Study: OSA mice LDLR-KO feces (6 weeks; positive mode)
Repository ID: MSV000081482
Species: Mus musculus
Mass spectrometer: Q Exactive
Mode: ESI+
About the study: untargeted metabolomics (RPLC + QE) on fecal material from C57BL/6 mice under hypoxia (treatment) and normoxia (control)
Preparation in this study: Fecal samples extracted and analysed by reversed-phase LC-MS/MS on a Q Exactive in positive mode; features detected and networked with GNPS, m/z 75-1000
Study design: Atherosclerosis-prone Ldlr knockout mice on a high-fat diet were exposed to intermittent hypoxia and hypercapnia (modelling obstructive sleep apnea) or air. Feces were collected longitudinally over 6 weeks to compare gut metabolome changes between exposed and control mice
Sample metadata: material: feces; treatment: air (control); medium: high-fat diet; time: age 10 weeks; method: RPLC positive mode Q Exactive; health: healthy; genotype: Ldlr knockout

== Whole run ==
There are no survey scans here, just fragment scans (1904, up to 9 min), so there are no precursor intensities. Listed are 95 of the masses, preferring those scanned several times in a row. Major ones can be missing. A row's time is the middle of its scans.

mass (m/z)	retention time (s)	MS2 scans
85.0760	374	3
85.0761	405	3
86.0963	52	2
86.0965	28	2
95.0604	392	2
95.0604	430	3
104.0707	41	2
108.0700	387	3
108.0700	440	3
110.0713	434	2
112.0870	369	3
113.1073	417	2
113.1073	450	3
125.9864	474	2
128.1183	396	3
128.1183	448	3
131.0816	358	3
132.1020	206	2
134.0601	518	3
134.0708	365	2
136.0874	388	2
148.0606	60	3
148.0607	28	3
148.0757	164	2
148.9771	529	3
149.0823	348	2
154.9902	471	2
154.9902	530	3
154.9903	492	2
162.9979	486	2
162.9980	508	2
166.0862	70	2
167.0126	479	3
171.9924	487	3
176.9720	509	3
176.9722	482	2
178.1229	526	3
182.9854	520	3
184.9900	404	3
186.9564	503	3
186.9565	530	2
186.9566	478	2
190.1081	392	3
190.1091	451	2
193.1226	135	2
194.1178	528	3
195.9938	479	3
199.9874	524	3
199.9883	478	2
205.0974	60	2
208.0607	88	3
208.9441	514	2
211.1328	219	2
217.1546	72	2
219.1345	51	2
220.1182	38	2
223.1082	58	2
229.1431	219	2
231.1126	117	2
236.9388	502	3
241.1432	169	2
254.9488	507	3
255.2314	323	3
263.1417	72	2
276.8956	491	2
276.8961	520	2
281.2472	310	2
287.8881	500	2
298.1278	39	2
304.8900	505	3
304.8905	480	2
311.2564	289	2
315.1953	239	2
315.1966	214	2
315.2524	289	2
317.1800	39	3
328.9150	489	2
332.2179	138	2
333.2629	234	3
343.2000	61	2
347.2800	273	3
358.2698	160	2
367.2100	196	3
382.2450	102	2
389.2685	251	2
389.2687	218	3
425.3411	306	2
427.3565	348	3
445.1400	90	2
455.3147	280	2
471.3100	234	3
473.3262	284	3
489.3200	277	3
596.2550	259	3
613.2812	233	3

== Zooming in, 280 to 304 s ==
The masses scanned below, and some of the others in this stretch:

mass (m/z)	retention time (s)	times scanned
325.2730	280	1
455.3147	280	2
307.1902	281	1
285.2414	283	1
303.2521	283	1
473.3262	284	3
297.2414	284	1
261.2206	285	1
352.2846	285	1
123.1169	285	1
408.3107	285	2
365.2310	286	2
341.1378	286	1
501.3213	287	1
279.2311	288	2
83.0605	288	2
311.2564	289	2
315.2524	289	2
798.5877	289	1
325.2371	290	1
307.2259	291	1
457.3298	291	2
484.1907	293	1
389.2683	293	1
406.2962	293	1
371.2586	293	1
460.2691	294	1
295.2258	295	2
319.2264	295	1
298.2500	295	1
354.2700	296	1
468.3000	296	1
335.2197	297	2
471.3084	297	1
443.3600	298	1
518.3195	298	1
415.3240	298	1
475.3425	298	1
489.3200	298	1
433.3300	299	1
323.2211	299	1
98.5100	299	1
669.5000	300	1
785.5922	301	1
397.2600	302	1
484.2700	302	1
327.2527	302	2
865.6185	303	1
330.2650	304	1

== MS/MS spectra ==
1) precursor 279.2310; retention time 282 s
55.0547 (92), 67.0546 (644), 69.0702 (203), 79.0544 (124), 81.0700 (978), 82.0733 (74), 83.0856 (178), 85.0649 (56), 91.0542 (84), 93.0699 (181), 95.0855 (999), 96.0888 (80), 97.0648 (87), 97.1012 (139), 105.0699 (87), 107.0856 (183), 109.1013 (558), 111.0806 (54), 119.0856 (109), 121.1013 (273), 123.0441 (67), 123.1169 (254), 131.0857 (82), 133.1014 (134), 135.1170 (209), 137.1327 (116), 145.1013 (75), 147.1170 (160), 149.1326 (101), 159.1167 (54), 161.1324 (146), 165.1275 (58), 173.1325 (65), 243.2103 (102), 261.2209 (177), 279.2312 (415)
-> The ion is C18H31O2+. (p = 1.00). Class: Fatty Acyls. May be an in-source fragment.
Fragment ions:
  55.0547 = C4H7+
  67.0546 = C5H7+
  69.0702 = C5H9+
  79.0544 = C6H7+
  81.0700 = C6H9+
  83.0856 = C6H11+
  85.0649 = C5H9O+
  91.0542 = C7H7+
  93.0699 = C7H9+
  95.0855 = C7H11+
  97.0648 = C6H9O+
  97.1012 = C7H13+
  105.0699 = C8H9+
  107.0856 = C8H11+
  109.1013 = C8H13+
  111.0806 = C7H11O+
  119.0856 = C9H11+
  123.0441 = C7H7O2+
  123.1169 = C9H15+
  131.0857 = C10H11+
  133.1014 = C10H13+
  135.1170 = C10H15+
  137.1327 = C10H17+
  145.1013 = C11H13+
  147.1170 = C11H15+
  149.1326 = C11H17+
  161.1324 = C12H17+
  165.1275 = C11H17O+
  243.2103 = C18H27+
  261.2209 = C18H29O+
  279.2312 = C18H31O2+ precursor

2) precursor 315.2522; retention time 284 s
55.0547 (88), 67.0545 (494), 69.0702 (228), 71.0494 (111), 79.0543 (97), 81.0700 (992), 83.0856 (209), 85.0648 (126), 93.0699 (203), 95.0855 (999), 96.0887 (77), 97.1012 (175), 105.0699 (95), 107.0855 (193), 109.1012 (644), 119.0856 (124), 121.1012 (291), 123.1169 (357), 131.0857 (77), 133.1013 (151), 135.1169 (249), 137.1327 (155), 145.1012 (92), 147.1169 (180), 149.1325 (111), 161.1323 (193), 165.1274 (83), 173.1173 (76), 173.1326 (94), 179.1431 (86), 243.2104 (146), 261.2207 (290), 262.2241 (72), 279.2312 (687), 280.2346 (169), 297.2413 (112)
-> Likely formula C18H34O4 ([M+H]+, ion C18H35O4+). (p = 0.80).
Ranked candidates for C18H34O4 [M+H]+:
  0.10 18-hydroxy-(9,10)-epoxy-octadecanoate, O=C(O)CCCCCCCC1OC1CCCCCCCCO
  0.90 other
Fragment ions:
  55.0547 = C4H7+
  67.0545 = C5H7+
  69.0702 = C5H9+
  71.0494 = C4H7O+
  79.0543 = C6H7+
  81.0700 = C6H9+
  83.0856 = C6H11+
  85.0648 = C5H9O+
  93.0699 = C7H9+
  95.0855 = C7H11+
  97.1012 = C7H13+
  105.0699 = C8H9+
  107.0855 = C8H11+
  109.1012 = C8H13+
  119.0856 = C9H11+
  123.1169 = C9H15+
  131.0857 = C10H11+
  133.1013 = C10H13+
  135.1169 = C10H15+
  137.1327 = C10H17+
  145.1012 = C11H13+
  147.1169 = C11H15+
  149.1325 = C11H17+
  161.1323 = C12H17+
  165.1274 = C11H17O+
  173.1173 = C9H17O3+
  173.1326 = C13H17+
  243.2104 = C18H27+
  261.2207 = C18H29O+
  279.2312 = C18H31O2+
  297.2413 = C18H33O3+

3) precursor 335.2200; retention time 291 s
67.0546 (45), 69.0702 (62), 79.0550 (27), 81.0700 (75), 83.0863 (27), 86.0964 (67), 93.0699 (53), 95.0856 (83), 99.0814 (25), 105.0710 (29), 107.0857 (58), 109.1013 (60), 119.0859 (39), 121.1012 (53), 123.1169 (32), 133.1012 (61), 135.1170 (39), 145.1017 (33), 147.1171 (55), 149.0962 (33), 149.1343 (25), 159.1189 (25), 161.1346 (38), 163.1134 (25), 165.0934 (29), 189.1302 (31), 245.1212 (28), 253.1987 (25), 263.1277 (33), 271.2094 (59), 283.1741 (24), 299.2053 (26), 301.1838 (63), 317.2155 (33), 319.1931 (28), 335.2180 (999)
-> Low-mass fragments fit 147.1171 C11H15+, 145.1017 C11H13+, 135.1170 C10H15+, 133.1012 C10H13+, 123.1169 C9H15+, 119.0859 C9H11+, 109.1013 C8H13+, 107.0857 C8H11+, 105.0710 C8H9+, 95.0856 C7H11+, 93.0699 C7H9+, 86.0964 C5H12N+, 83.0863 C6H11+, 81.0700 C6H9+, 79.0550 C6H7+, 69.0702 C5H9+, 67.0546 C5H7+. Often a marker: 86.0964 (leucine or isoleucine immonium); isomers are possible. No confident formula. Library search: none.

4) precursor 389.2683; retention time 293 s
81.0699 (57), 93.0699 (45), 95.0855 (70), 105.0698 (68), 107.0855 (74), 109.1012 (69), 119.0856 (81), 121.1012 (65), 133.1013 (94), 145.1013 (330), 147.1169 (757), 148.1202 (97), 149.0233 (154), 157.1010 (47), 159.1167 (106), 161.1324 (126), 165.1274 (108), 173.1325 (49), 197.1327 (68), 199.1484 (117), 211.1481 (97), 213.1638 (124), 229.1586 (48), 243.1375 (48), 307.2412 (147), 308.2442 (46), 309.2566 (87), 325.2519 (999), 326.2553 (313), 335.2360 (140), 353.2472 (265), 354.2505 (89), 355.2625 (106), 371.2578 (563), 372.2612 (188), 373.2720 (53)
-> The ion is C24H37O4+. (p = 1.00). Class: Steroids and steroid derivatives.
Fragment ions:
  81.0699 = C6H9+
  93.0699 = C7H9+
  95.0855 = C7H11+
  105.0698 = C8H9+
  107.0855 = C8H11+
  109.1012 = C8H13+
  119.0856 = C9H11+
  133.1013 = C10H13+
  145.1013 = C11H13+
  147.1169 = C11H15+
  149.0233 = C8H5O3+
  157.1010 = C12H13+
  159.1167 = C12H15+
  161.1324 = C12H17+
  165.1274 = C11H17O+
  173.1325 = C13H17+
  197.1327 = C15H17+
  199.1484 = C15H19+
  211.1481 = C16H19+
  213.1638 = C16H21+
  229.1586 = C16H21O+
  243.1375 = C16H19O2+
  307.2412 = C23H31+
  309.2566 = C23H33+
  325.2519 = C23H33O+
  335.2360 = C24H31O+
  353.2472 = C24H33O2+
  371.2578 = C24H35O3+

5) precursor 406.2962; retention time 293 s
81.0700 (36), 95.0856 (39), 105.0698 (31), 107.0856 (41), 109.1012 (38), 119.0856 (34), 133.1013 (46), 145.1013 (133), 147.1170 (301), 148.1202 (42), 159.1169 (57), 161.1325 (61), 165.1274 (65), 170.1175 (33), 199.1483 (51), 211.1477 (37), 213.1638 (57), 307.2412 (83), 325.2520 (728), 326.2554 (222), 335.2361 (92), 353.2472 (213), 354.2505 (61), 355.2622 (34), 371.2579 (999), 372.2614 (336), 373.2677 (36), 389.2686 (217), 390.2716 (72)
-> Likely formula C24H36O4 ([M+NH4]+, ion C24H40NO4+). (p = 0.98). Class: Steroids and steroid derivatives.
Ranked candidates for C24H36O4 [M+NH4]+:
  0.45 3,12-Diketocholanic acid, CC(CCC(=O)O)C1CCC2C3CCC4CC(=O)CCC4(C)C3CC(=O)C12C
  0.07 3,7-Diketocholanic acid, CC(CCC(=O)O)C1CCC2C3C(=O)CC4CC(=O)CCC4(C)C3CCC12C
  0.48 other
Fragment ions:
  107.0856 = C8H11+
  133.1013 = C10H13+
  145.1013 = C11H13+
  147.1170 = C11H15+
  159.1169 = C12H15+
  161.1325 = C12H17+
  165.1274 = C11H17O+
  199.1483 = C15H19+
  213.1638 = C16H21+
  307.2412 = C23H31+
  325.2520 = C23H33O+
  335.2361 = C24H31O+
  353.2472 = C24H33O2+
  371.2579 = C24H35O3+
  389.2686 = C24H37O4+

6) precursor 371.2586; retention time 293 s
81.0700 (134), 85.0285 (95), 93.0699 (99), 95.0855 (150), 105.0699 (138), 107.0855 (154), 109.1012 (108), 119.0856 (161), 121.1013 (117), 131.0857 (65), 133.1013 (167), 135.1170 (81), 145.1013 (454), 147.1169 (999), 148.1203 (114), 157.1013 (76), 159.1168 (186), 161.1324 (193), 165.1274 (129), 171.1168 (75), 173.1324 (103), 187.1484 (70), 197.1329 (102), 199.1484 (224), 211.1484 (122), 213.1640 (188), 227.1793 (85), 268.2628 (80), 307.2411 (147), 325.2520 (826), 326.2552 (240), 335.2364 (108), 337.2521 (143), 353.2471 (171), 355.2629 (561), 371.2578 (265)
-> Elutes with scan 5, and the two masses fit one molecule, C24H36O4, as [M+NH4]+ there and [M+H-H2O]+ here. So this ion is probably C24H35O3+.
Fragment ions:
  81.0700 = C6H9+
  85.0285 = C4H5O2+
  93.0699 = C7H9+
  95.0855 = C7H11+
  105.0699 = C8H9+
  107.0855 = C8H11+
  109.1012 = C8H13+
  119.0856 = C9H11+
  131.0857 = C10H11+
  133.1013 = C10H13+
  135.1170 = C10H15+
  145.1013 = C11H13+
  147.1169 = C11H15+
  157.1013 = C12H13+
  159.1168 = C12H15+
  161.1324 = C12H17+
  165.1274 = C11H17O+
  171.1168 = C13H15+
  173.1324 = C13H17+
  187.1484 = C14H19+
  197.1329 = C15H17+
  199.1484 = C15H19+
  211.1484 = C16H19+
  213.1640 = C16H21+
  227.1793 = C17H23+
  307.2411 = C23H31+
  325.2520 = C23H33O+
  335.2364 = C24H31O+
  353.2471 = C24H33O2+
  371.2578 = C24H35O3+ precursor

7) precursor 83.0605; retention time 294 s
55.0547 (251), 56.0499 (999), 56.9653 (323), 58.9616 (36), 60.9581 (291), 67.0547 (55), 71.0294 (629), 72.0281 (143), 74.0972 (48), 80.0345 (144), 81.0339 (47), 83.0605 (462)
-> The ion is C4H7N2+. This scan alone may not settle the call.

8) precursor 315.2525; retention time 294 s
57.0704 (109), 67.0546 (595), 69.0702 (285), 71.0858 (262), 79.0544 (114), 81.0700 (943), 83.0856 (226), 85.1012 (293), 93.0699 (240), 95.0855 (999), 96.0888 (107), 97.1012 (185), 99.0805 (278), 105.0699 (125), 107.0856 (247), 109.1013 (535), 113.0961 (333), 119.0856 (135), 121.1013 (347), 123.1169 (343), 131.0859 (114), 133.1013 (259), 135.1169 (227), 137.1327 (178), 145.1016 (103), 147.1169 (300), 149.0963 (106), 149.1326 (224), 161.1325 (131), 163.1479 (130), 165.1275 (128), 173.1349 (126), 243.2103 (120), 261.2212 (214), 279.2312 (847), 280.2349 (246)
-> Tentatively the lipid FA 18:1;O2 (C18H34O4, [M+H]+). (p = 0.53).
Fragment ions:
  57.0704 = C4H9+
  67.0546 = C5H7+
  69.0702 = C5H9+
  71.0858 = C5H11+
  79.0544 = C6H7+
  81.0700 = C6H9+
  83.0856 = C6H11+
  85.1012 = C6H13+
  93.0699 = C7H9+
  95.0855 = C7H11+
  97.1012 = C7H13+
  99.0805 = C6H11O+
  105.0699 = C8H9+
  107.0856 = C8H11+
  109.1013 = C8H13+
  113.0961 = C7H13O+
  119.0856 = C9H11+
  123.1169 = C9H15+
  131.0859 = C10H11+
  133.1013 = C10H13+
  135.1169 = C10H15+
  137.1327 = C10H17+
  145.1016 = C11H13+
  147.1169 = C11H15+
  149.0963 = C10H13O+
  149.1326 = C11H17+
  161.1325 = C12H17+
  163.1479 = C12H19+
  165.1275 = C11H17O+
  243.2103 = C18H27+
  261.2212 = C18H29O+
  279.2312 = C18H31O2+

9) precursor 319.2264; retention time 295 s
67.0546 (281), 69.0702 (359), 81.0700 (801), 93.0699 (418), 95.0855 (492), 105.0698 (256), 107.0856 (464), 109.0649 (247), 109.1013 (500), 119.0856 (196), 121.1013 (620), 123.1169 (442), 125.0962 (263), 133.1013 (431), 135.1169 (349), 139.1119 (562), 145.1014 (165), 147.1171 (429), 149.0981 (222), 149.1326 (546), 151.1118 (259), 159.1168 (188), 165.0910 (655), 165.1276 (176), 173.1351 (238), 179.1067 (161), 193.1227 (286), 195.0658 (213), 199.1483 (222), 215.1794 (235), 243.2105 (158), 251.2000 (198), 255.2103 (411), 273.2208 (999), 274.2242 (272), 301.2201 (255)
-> The ion is C20H31O3+. (p = 1.00). Class: Prenol lipids.
Fragment ions:
  67.0546 = C5H7+
  69.0702 = C5H9+
  81.0700 = C6H9+
  93.0699 = C7H9+
  95.0855 = C7H11+
  105.0698 = C8H9+
  107.0856 = C8H11+
  109.0649 = C7H9O+
  109.1013 = C8H13+
  119.0856 = C9H11+
  123.1169 = C9H15+
  125.0962 = C8H13O+
  133.1013 = C10H13+
  135.1169 = C10H15+
  139.1119 = C9H15O+
  145.1014 = C11H13+
  147.1171 = C11H15+
  149.1326 = C11H17+
  151.1118 = C10H15O+
  159.1168 = C12H15+
  165.0910 = C10H13O2+
  165.1276 = C11H17O+
  179.1067 = C11H15O2+
  193.1227 = C12H17O2+
  199.1483 = C15H19+
  215.1794 = C16H23+
  243.2105 = C18H27+
  251.2000 = C16H27O2+
  255.2103 = C19H27+
  273.2208 = C19H29O+

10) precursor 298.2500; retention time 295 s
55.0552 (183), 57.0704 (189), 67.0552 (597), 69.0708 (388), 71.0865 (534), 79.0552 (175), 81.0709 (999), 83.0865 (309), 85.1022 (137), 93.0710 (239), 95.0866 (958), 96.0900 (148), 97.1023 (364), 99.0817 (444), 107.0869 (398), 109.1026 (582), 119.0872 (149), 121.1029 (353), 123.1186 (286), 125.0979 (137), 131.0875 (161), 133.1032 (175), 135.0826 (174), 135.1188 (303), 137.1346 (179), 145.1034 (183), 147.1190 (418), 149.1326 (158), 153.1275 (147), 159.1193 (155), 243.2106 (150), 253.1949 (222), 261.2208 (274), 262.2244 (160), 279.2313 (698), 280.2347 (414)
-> Low-mass fragments fit 149.1326 C11H17+, 109.1026 C8H13+, 107.0869 C8H11+, 99.0817 C6H11O+, 97.1023 C7H13+, 95.0866 C7H11+, 93.0710 C7H9+, 85.1022 C6H13+, 83.0865 C6H11+, 81.0709 C6H9+, 79.0552 C6H7+, 71.0865 C5H11+, 69.0708 C5H9+, 67.0552 C5H7+, 57.0704 C4H9+, 55.0552 C4H7+. No confident formula. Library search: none.

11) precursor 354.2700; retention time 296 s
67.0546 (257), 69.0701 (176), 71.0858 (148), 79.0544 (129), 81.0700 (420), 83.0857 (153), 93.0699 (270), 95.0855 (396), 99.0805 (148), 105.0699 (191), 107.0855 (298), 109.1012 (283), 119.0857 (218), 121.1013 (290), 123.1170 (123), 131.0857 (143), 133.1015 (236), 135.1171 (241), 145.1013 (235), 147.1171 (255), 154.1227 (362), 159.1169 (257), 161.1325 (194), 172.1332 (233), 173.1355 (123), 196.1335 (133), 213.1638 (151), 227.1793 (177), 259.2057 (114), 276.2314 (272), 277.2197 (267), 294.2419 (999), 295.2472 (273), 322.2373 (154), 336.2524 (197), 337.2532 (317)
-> Low-mass fragments fit 161.1325 C12H17+, 147.1171 C11H15+, 145.1013 C11H13+, 135.1171 C10H15+, 133.1015 C10H13+, 131.0857 C10H11+, 123.1170 C9H15+, 119.0857 C9H11+, 109.1012 C8H13+, 107.0855 C8H11+, 105.0699 C8H9+, 95.0855 C7H11+, 93.0699 C7H9+, 83.0857 C6H11+, 81.0700 C6H9+, 79.0544 C6H7+, 71.0858 C5H11+, 69.0701 C5H9+, 67.0546 C5H7+. No confident formula. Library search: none.

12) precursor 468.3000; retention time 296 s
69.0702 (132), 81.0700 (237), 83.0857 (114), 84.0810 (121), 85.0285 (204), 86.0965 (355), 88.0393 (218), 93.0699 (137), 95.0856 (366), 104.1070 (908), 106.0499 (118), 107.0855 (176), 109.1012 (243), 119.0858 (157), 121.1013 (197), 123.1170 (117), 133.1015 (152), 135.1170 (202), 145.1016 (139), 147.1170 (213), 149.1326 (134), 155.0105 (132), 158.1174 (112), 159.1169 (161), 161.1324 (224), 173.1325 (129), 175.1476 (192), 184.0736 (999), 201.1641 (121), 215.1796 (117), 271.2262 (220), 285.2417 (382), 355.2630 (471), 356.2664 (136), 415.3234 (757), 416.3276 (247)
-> Low-mass fragments fit 161.1324 C12H17+, 159.1169 C12H15+, 149.1326 C11H17+, 147.1170 C11H15+, 145.1016 C11H13+, 135.1170 C10H15+, 133.1015 C10H13+, 123.1170 C9H15+, 119.0858 C9H11+, 109.1012 C8H13+, 107.0855 C8H11+, 106.0499 C3H8NO3+, 104.1070 C5H14NO+, 95.0856 C7H11+, 93.0699 C7H9+, 88.0393 C3H6NO2+, 86.0965 C5H12N+, 85.0285 C4H5O2+, 84.0810 C5H10N+, 83.0857 C6H11+, 81.0700 C6H9+, 69.0702 C5H9+. Often a marker: 104.1070 (choline); isomers are possible. No confident formula. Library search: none.

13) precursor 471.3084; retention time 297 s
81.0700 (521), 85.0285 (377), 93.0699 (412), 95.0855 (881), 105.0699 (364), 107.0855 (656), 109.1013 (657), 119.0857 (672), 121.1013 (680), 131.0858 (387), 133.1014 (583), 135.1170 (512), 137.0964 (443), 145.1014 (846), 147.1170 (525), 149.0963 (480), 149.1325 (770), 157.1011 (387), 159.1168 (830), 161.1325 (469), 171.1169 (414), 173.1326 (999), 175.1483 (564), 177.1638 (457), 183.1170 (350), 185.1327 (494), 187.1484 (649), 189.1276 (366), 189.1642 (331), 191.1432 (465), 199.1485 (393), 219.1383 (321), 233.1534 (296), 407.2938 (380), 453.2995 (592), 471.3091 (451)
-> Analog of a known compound (CC1(C(=O)O)CCC2(C)CCC3(C)C(=C2C1)CC(=O)C1C2(C)CCC(=O)C(C)(C)C2CCC13C); mass difference +1.9793, +O -CH2. Likely C29H42O5, observed as [M+H]+. The scaffold is a hypothesis.
Fragment ions:
  81.0700 = C6H9+
  85.0285 = C4H5O2+
  93.0699 = C7H9+
  95.0855 = C7H11+
  105.0699 = C8H9+
  107.0855 = C8H11+
  109.1013 = C8H13+
  119.0857 = C9H11+
  131.0858 = C10H11+
  133.1014 = C10H13+
  135.1170 = C10H15+
  137.0964 = C9H13O+
  145.1014 = C11H13+
  147.1170 = C11H15+
  149.0963 = C10H13O+
  149.1325 = C11H17+
  157.1011 = C12H13+
  159.1168 = C12H15+
  161.1325 = C12H17+
  171.1169 = C13H15+
  173.1326 = C13H17+
  175.1483 = C13H19+
  177.1638 = C13H21+
  187.1484 = C14H19+
  189.1276 = C13H17O+
  189.1642 = C14H21+
  191.1432 = C13H19O+
  199.1485 = C15H19+
  219.1383 = C14H19O2+
  453.2995 = C29H41O4+
  471.3091 = C29H43O5+ precursor

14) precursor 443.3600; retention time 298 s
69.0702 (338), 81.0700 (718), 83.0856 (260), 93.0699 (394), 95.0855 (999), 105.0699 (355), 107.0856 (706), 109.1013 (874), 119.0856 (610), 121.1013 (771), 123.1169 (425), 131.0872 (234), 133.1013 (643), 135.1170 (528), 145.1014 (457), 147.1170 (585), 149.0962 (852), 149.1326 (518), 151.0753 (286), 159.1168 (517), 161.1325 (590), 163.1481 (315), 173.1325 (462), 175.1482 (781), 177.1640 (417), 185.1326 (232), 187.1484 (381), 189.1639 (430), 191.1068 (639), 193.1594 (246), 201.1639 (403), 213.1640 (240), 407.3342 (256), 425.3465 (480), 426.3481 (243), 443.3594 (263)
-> Ranked ion formulas (unconfirmed): C23H47N4O4+ 0.66; C28H47N2O2+ 0.10. Top candidate: [M+H]+ of C23H46N4O4. If C23H47N4O4+: fragment formulas: 425.3465 C23H45N4O3+, 213.1640 C16H21+, 201.1639 C15H21+, 193.1594 C13H21O+, 191.1068 C12H15O2+, 189.1639 C14H21+, 187.1484 C14H19+, 185.1326 C14H17+, 177.1640 C13H21+, 175.1482 C13H19+, 173.1325 C13H17+, 163.1481 C12H19+, 161.1325 C12H17+, 159.1168 C12H15+, 151.0753 C9H11O2+, 149.1326 C11H17+, 149.0962 C10H13O+, 147.1170 C11H15+, 145.1014 C11H13+, 135.1170 C10H15+, 133.1013 C10H13+, 123.1169 C9H15+, 119.0856 C9H11+, 109.1013 C8H13+, 107.0856 C8H11+, 105.0699 C8H9+, 95.0855 C7H11+, 93.0699 C7H9+, 83.0856 C6H11+, 81.0700 C6H9+, 69.0702 C5H9+. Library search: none.

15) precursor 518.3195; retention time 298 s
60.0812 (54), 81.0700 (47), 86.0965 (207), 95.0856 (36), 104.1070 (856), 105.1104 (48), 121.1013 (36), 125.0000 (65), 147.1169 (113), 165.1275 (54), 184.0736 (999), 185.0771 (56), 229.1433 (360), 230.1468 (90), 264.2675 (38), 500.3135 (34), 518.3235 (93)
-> Likely formula C26H48NO7P ([M+H]+, ion C26H49NO7P+). (p = 0.85). Class: Glycerophospholipids.
Fragment ions:
  60.0812 = C3H10N+
  81.0700 = C6H9+
  86.0965 = C5H12N+
  104.1070 = C5H14NO+
  125.0000 = C2H6O4P+
  147.1169 = C11H15+
  165.1275 = C11H17O+
  184.0736 = C5H15NO4P+
  229.1433 = C12H21O4+
  518.3235 = C26H49NO7P+ precursor

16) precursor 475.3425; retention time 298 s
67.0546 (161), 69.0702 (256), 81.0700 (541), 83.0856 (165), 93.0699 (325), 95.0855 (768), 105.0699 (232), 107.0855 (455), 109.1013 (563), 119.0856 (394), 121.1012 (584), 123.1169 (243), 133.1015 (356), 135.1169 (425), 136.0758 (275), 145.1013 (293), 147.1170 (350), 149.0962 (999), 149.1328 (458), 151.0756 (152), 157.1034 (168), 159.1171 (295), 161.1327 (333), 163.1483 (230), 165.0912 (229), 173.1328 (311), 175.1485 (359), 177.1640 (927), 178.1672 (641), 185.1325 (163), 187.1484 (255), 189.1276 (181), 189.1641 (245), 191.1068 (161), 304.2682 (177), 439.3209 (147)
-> Tentative composition C29H47O5+. (p = 0.53).
Ranked candidates for C29H46O5 [M+H]+:
  0.20 16-Desacetylfusidic acid, CC(C)=CCCC(C(=O)O)=C1C(O)CC2(C)C1CC(O)C1C3(C)CCC(O)C(C)C3CCC12C
  0.80 other
Fragment ions:
  67.0546 = C5H7+
  69.0702 = C5H9+
  81.0700 = C6H9+
  83.0856 = C6H11+
  93.0699 = C7H9+
  95.0855 = C7H11+
  105.0699 = C8H9+
  107.0855 = C8H11+
  109.1013 = C8H13+
  119.0856 = C9H11+
  123.1169 = C9H15+
  133.1015 = C10H13+
  135.1169 = C10H15+
  145.1013 = C11H13+
  147.1170 = C11H15+
  149.0962 = C10H13O+
  149.1328 = C11H17+
  151.0756 = C9H11O2+
  159.1171 = C12H15+
  161.1327 = C12H17+
  163.1483 = C12H19+
  165.0912 = C10H13O2+
  173.1328 = C13H17+
  175.1485 = C13H19+
  177.1640 = C13H21+
  185.1325 = C14H17+
  187.1484 = C14H19+
  189.1276 = C13H17O+
  189.1641 = C14H21+
  191.1068 = C12H15O2+
  439.3209 = C29H43O3+

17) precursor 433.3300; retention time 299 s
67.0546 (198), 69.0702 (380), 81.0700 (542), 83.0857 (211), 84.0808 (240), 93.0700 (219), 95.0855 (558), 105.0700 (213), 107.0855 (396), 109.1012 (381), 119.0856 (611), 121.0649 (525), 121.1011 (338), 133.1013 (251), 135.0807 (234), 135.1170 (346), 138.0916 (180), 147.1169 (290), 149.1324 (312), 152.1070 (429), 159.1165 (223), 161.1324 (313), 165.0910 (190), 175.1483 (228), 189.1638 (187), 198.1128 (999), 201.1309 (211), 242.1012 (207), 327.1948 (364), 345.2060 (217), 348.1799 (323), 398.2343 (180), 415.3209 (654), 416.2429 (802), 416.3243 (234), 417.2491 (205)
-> Losses from the precursor: H2O to 415.3209. Low-mass fragments fit 161.1324 C12H17+, 149.1324 C11H17+, 147.1169 C11H15+, 135.1170 C10H15+, 133.1013 C10H13+, 119.0856 C9H11+, 109.1012 C8H13+, 107.0855 C8H11+, 105.0700 C8H9+, 95.0855 C7H11+, 93.0700 C7H9+, 84.0808 C5H10N+, 83.0857 C6H11+, 81.0700 C6H9+, 69.0702 C5H9+, 67.0546 C5H7+. Often a marker: 84.0808 (lysine or pipecolate immonium); isomers are possible. No confident formula. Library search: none.

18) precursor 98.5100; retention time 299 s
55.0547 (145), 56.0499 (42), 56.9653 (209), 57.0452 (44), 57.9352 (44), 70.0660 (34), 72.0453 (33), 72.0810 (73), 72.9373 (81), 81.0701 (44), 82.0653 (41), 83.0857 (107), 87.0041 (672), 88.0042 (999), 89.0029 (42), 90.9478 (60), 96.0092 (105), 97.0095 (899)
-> No confident formula. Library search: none.

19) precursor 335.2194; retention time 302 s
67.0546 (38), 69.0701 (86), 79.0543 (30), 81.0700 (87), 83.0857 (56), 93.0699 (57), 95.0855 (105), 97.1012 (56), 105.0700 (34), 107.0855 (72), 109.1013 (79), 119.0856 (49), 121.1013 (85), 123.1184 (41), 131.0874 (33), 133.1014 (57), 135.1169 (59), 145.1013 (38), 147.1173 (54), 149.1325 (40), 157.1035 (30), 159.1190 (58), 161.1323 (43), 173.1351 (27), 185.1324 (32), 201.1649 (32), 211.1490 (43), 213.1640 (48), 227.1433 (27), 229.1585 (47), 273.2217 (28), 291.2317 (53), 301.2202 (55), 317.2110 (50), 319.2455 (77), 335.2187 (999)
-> Likely formula C20H30O4 ([M+H]+, ion C20H31O4+). This scan alone may not settle the call. (p = 0.73).
Fragment ions:
  67.0546 = C5H7+
  69.0701 = C5H9+
  79.0543 = C6H7+
  81.0700 = C6H9+
  83.0857 = C6H11+
  93.0699 = C7H9+
  95.0855 = C7H11+
  97.1012 = C7H13+
  105.0700 = C8H9+
  107.0855 = C8H11+
  109.1013 = C8H13+
  119.0856 = C9H11+
  133.1014 = C10H13+
  135.1169 = C10H15+
  145.1013 = C11H13+
  147.1173 = C11H15+
  149.1325 = C11H17+
  161.1323 = C12H17+
  185.1324 = C14H17+
  201.1649 = C15H21+
  213.1640 = C16H21+
  229.1585 = C16H21O+
  273.2217 = C19H29O+
  291.2317 = C19H31O2+
  317.2110 = C20H29O3+
  335.2187 = C20H31O4+ precursor

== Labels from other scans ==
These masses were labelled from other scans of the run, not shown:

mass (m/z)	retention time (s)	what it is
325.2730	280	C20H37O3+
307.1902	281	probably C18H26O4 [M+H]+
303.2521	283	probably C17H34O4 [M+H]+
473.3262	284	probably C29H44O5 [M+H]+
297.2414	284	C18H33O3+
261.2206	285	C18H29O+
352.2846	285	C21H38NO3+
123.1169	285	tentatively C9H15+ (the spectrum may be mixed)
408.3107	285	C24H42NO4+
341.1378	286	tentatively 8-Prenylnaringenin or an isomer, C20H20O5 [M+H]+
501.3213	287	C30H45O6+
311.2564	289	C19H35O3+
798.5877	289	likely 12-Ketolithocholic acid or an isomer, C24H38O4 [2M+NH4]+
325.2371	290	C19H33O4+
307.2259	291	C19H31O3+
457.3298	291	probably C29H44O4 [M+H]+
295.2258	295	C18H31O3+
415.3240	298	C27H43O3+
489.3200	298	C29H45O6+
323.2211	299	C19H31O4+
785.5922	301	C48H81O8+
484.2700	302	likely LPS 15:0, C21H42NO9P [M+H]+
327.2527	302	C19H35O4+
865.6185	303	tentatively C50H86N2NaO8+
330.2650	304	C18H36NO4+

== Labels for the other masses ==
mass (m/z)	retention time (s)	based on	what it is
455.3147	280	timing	probably [M+H-H2O]+ of the molecule that gives 473.3262 (C29H44O5)
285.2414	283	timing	probably [M+H-H2O]+ of the molecule that gives 303.2521 (C17H34O4)
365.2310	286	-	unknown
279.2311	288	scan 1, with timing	probably [M+H-2H2O]+ of the molecule that gives 315.2524 (tentatively FA 18:1;O2)
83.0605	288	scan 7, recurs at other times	probably C4H7N2+ (perhaps background, or a peak's tail)
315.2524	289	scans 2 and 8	tentatively FA 18:1;O2, C18H34O4 [M+H]+
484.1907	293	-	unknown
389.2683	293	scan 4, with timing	probably [M+H]+ of the molecule that gives 406.2962 (C24H36O4)
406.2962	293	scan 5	probably C24H36O4 [M+NH4]+
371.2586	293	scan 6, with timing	probably [M+H-H2O]+ of the molecule that gives 406.2962 (C24H36O4)
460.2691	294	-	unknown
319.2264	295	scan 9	C20H31O3+
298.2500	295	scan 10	unknown
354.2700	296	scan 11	unknown
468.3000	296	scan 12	unknown
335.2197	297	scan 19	probably C20H30O4 [M+H]+
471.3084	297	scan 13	probably C29H42O5 [M+H]+
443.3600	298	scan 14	unknown
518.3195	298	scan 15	probably C26H48NO7P [M+H]+
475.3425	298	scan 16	tentatively C29H47O5+
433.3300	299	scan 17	unknown
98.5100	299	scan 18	unknown
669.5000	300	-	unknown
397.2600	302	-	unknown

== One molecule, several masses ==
- At 283 s, 2 masses probably come from one molecule, C17H34O4: 303.2521 [M+H]+ and 285.2414 [M+H-H2O]+.
- At 284 s, 2 masses probably come from one molecule, C29H44O5: 473.3262 [M+H]+ and 455.3147 [M+H-H2O]+.
- At 289 s, 2 masses probably come from one molecule, tentatively FA 18:1;O2 (C18H34O4): 315.2524 [M+H]+ and 279.2311 [M+H-2H2O]+.
- At 293 s, 3 masses probably come from one molecule, C24H36O4: 406.2962 [M+NH4]+, 389.2683 [M+H]+ and 371.2586 [M+H-H2O]+.